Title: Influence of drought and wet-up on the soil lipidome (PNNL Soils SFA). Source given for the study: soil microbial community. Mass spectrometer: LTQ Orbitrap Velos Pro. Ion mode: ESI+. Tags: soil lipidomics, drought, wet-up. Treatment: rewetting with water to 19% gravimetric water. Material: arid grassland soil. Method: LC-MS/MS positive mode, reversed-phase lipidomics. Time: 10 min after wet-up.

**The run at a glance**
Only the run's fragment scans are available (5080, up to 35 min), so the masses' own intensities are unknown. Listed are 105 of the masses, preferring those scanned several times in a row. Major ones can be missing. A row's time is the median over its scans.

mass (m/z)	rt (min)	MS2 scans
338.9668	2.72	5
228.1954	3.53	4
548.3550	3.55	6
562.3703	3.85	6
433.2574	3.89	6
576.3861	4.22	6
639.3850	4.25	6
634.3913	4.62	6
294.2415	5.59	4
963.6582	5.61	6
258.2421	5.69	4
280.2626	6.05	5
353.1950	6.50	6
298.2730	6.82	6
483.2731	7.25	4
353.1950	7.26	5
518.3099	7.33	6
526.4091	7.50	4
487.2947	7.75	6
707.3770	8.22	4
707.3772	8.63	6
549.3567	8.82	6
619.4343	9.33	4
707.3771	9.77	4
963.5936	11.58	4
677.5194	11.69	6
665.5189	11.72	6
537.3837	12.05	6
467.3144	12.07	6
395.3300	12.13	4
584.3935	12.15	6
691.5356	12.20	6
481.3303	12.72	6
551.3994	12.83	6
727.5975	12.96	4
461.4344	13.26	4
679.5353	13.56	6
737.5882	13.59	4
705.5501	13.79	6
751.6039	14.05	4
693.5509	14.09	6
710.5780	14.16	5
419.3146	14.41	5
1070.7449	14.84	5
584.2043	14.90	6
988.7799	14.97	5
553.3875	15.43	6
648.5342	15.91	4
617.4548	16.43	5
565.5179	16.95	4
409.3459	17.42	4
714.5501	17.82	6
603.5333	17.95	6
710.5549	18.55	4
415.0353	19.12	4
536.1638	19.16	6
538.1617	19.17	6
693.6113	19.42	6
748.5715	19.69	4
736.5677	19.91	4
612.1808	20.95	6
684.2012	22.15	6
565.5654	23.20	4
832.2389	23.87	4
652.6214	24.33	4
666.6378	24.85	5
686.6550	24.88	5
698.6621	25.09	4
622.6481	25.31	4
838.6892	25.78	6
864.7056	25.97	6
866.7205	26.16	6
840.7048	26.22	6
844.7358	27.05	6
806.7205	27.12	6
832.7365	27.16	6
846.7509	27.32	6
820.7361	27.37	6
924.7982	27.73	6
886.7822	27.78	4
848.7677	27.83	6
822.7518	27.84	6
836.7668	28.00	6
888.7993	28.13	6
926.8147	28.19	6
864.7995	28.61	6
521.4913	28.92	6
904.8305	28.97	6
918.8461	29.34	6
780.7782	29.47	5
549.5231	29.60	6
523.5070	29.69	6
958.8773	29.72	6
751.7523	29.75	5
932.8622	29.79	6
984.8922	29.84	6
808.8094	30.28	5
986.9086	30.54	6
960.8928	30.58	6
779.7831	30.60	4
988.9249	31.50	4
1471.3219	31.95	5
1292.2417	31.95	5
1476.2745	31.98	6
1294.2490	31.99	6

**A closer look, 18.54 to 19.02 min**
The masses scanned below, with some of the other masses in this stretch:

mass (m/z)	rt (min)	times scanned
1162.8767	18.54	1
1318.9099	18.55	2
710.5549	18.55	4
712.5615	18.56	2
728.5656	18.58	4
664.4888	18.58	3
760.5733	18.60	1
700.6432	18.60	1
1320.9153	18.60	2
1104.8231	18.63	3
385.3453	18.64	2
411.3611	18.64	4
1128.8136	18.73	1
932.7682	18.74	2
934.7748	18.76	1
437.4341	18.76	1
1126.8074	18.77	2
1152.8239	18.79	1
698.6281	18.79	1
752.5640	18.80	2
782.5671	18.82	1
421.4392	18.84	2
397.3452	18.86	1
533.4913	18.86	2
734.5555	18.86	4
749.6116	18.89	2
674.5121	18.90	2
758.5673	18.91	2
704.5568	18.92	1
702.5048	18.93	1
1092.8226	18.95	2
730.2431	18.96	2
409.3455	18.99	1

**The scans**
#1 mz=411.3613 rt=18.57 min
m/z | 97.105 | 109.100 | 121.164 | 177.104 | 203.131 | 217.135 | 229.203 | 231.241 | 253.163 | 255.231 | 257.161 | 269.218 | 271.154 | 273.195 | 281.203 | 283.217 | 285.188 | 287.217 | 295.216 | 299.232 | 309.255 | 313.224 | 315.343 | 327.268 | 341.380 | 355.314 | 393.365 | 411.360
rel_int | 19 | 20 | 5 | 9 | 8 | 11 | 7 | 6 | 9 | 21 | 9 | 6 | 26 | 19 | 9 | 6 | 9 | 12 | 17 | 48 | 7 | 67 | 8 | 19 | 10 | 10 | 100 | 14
Ion formula C29H47O+; adduct and structure open. A better scan would help confirm this. Much of the strong signal is not assigned to this ion.

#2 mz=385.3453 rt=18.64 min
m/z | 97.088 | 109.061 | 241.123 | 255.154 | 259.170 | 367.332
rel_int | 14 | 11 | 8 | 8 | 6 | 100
Tentative composition C27H45O+.

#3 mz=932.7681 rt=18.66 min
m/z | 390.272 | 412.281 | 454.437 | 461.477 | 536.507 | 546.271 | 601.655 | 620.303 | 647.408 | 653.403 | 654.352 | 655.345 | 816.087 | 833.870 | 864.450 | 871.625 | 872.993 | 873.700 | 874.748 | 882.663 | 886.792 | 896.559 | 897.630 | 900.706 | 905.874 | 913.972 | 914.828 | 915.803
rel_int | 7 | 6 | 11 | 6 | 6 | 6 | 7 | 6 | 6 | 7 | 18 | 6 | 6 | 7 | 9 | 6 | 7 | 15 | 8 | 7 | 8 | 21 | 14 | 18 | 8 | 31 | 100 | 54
Tentative composition C60H102NO6+. Much of the strong signal is not assigned to this ion.

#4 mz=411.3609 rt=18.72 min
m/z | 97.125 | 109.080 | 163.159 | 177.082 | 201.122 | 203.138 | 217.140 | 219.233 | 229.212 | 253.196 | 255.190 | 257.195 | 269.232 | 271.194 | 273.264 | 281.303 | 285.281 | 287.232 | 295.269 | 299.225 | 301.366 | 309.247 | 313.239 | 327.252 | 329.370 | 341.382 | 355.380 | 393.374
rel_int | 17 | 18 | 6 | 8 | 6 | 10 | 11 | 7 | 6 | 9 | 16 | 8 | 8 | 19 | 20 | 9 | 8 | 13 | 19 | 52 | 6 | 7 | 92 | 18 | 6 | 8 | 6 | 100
Ion formula C29H47O+; adduct and structure open. A better scan would help confirm this. Much of the strong signal is not assigned to this ion.

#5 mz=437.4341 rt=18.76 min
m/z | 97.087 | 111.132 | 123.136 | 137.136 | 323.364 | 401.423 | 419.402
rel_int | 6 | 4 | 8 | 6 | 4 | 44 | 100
Ion formula C29H57O2+; adduct and structure open. A better scan would help confirm this.

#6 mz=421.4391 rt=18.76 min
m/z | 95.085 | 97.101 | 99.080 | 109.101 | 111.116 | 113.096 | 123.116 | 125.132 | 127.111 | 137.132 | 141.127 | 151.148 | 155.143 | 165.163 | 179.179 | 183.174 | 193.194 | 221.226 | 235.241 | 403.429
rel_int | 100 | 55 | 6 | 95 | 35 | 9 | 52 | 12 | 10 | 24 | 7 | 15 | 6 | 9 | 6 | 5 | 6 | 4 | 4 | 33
Likely formula C29H56O ([M+H]+, ion C29H57O+).
Structure candidates for C29H56O [M+H]+, most likely first: nonacos-10-en-2-one, CCCCCCCCCCCCCCCCCCC=CCCCCCCCC(C)=O, p=0.18 | other, p=0.82
Annotated peaks: m/z 403.429 C29H55+ (loss of H2O) | m/z 235.241 C17H31+ (loss of C12H26O) | m/z 221.226 C16H29+ | m/z 193.194 C14H25+ | m/z 183.174 C12H23O+ | m/z 179.179 C13H23+ | m/z 165.163 C12H21+ | m/z 155.143 C10H19O+ | m/z 151.148 C11H19+ | m/z 141.127 C9H17O+ | m/z 137.132 C10H17+ | m/z 127.111 C8H15O+ | m/z 125.132 C9H17+ | m/z 123.116 C9H15+ | m/z 113.096 C7H13O+ | m/z 111.116 C8H15+ | m/z 109.101 C8H13+ | m/z 99.080 C6H11O+ | m/z 97.101 C7H13+ | m/z 95.085 C7H11+

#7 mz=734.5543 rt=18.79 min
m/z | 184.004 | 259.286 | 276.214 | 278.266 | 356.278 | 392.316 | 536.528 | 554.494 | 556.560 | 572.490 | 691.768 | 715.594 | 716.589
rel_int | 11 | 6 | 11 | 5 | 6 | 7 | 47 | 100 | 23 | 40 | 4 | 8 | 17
Tentative composition C43H76NO8+.

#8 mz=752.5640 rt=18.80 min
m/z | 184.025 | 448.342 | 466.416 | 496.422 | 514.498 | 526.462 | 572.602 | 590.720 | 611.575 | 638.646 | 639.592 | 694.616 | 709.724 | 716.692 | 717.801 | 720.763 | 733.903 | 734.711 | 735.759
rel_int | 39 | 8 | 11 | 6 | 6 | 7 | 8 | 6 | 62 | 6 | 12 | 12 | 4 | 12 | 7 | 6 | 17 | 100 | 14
Tentative composition C43H78NO9+. Another ion of the same compound would help confirm this.

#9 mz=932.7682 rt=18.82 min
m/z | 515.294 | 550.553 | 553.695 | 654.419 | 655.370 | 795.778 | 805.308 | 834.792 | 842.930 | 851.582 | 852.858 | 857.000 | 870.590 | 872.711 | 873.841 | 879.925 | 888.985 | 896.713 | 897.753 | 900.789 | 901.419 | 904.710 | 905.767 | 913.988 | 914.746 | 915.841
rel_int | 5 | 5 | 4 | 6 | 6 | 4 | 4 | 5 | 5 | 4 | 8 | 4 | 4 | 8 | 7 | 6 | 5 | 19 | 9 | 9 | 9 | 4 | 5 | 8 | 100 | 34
Tentative composition C60H102NO6+.

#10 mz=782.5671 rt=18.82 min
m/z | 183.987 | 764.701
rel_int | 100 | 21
Tentative composition C44H81NO8P+.

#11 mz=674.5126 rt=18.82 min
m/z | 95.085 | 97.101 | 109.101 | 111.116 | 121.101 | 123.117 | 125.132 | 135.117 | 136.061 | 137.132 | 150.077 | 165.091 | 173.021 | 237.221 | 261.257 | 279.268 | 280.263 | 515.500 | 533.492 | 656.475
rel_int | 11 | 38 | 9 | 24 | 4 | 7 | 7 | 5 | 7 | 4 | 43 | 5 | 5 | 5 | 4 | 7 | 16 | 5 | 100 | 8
Likely formula C37H72NO7P ([M+H]+, ion C37H73NO7P+).
Annotated peaks: m/z 533.492 C35H65O3+ (loss of C2H8NO4P) | m/z 515.500 C32H67O4+ (loss of C5H6NO3P) | m/z 280.263 C18H34NO+ | m/z 279.268 C19H35O+ | m/z 261.257 C19H33+ | m/z 237.221 C16H29O+ | m/z 173.021 C3H10O6P+ | m/z 165.091 C10H13O2+ | m/z 137.132 C10H17+ | m/z 135.117 C10H15+ | m/z 125.132 C9H17+ | m/z 123.117 C9H15+ | m/z 121.101 C9H13+ | m/z 111.116 C8H15+ | m/z 109.101 C8H13+ | m/z 97.101 C7H13+ | m/z 95.085 C7H11+

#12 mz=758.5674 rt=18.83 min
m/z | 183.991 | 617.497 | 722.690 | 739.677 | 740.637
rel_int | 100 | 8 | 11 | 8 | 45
Tentative composition C42H81NO8P+. A better scan would help confirm this.
Annotated peaks: m/z 183.991 C7H5O4P+•

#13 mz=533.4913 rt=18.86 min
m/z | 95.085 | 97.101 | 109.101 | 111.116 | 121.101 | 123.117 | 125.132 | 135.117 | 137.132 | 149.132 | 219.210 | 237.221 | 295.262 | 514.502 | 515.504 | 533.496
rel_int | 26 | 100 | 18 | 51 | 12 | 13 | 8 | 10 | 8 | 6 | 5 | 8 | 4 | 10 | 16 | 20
Tentative composition C35H65O3+.
Annotated peaks: m/z 533.496 C35H65O3+ precursor | m/z 295.262 C19H35O2+ | m/z 237.221 C16H29O+ | m/z 219.210 C16H27+ | m/z 149.132 C11H17+ | m/z 137.132 C10H17+ | m/z 135.117 C10H15+ | m/z 125.132 C9H17+ | m/z 123.117 C9H15+ | m/z 121.101 C9H13+ | m/z 111.116 C8H15+ | m/z 109.101 C8H13+ | m/z 97.101 C7H13+ | m/z 95.085 C7H11+

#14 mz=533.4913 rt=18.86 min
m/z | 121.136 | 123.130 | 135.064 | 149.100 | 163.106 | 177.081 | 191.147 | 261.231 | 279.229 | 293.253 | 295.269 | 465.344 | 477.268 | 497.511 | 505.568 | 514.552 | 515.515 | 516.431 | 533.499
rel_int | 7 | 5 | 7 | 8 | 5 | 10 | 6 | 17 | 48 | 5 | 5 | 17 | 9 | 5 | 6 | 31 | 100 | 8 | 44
Tentative composition C35H65O3+. A better scan would help confirm this. Much of the strong signal is not assigned to this ion.

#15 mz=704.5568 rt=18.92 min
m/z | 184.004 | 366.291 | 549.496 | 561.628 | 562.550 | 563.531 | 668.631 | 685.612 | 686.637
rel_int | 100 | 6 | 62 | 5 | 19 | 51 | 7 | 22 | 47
Tentative composition C39H79NO7P+. A better scan would help confirm this.

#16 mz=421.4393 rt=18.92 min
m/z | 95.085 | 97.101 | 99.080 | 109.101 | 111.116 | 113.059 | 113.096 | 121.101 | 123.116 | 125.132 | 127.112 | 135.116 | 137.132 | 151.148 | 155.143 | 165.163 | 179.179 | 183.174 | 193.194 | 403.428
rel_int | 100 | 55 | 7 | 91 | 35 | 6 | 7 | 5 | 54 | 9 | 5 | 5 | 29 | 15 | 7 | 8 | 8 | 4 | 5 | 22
Likely formula C29H56O ([M+H]+, ion C29H57O+).
Structure candidates for C29H56O [M+H]+, most likely first: nonacos-10-en-2-one, CCCCCCCCCCCCCCCCCCC=CCCCCCCCC(C)=O, p=0.18 | other, p=0.82
Annotated peaks: m/z 403.428 C29H55+ (loss of H2O) | m/z 193.194 C14H25+ | m/z 183.174 C12H23O+ | m/z 179.179 C13H23+ | m/z 165.163 C12H21+ | m/z 155.143 C10H19O+ | m/z 151.148 C11H19+ | m/z 137.132 C10H17+ | m/z 135.116 C10H15+ | m/z 127.112 C8H15O+ | m/z 125.132 C9H17+ | m/z 123.116 C9H15+ | m/z 121.101 C9H13+ | m/z 113.096 C7H13O+ | m/z 111.116 C8H15+ | m/z 109.101 C8H13+ | m/z 99.080 C6H11O+ | m/z 97.101 C7H13+ | m/z 95.085 C7H11+

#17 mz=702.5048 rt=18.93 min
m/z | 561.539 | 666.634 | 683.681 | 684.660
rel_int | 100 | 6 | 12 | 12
Likely formula C38H72NO8P ([M+H]+, ion C38H73NO8P+). A better scan would help confirm this.

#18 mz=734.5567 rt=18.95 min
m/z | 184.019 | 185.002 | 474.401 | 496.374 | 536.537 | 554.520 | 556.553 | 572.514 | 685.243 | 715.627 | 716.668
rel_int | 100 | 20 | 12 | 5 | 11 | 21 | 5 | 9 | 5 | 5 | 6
Tentative composition C43H76NO8+. A better scan would help confirm this. Much of the strong signal is not assigned to this ion.

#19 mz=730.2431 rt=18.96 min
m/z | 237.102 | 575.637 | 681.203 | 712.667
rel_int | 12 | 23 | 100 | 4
Ranked ion formulas (unconfirmed): C34H40N3O15+ 0.09. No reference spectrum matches.

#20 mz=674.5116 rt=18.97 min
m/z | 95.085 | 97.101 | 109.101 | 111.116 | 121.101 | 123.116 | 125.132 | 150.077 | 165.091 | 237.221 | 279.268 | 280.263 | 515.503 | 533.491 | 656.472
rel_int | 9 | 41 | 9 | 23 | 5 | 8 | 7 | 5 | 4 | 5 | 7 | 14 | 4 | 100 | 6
Likely formula C37H72NO7P ([M+H]+, ion C37H73NO7P+).
Annotated peaks: m/z 533.491 C35H65O3+ (loss of C2H8NO4P) | m/z 515.503 C32H67O4+ (loss of C5H6NO3P) | m/z 280.263 C18H34NO+ | m/z 279.268 C19H35O+ | m/z 237.221 C16H29O+ | m/z 165.091 C10H13O2+ | m/z 125.132 C9H17+ | m/z 123.116 C9H15+ | m/z 121.101 C9H13+ | m/z 111.116 C8H15+ | m/z 109.101 C8H13+ | m/z 97.101 C7H13+ | m/z 95.085 C7H11+

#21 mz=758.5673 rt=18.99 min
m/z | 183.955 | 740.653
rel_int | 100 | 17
Tentative composition C42H81NO8P+.

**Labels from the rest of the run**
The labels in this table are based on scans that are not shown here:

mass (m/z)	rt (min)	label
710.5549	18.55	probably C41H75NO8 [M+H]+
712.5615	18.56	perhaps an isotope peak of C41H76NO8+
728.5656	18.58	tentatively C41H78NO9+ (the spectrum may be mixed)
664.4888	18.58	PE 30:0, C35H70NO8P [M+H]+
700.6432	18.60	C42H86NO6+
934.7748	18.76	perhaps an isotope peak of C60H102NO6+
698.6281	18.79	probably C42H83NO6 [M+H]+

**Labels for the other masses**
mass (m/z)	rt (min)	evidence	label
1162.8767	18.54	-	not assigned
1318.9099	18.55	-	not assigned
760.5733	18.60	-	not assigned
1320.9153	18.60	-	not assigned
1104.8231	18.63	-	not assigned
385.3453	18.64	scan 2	tentatively C27H45O+
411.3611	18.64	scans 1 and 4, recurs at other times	probably C29H47O+ (the spectrum may be mixed) (perhaps background, or a peak's tail)
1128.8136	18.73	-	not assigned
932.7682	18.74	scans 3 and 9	tentatively C60H102NO6+ (the spectrum may be mixed)
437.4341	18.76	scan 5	probably C29H57O2+
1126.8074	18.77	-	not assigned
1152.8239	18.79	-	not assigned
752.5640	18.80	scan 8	tentatively C43H78NO9+
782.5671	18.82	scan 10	tentatively C44H81NO8P+
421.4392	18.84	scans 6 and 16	probably C29H56O [M+H]+
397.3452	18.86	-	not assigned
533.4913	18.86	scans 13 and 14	tentatively C35H65O3+
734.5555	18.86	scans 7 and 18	tentatively C43H76NO8+
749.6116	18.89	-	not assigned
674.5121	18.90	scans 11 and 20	probably C37H72NO7P [M+H]+
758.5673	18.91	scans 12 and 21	tentatively C42H81NO8P+
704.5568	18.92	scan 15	tentatively C39H79NO7P+
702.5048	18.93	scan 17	probably C38H72NO8P [M+H]+
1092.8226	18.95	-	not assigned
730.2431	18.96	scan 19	not assigned
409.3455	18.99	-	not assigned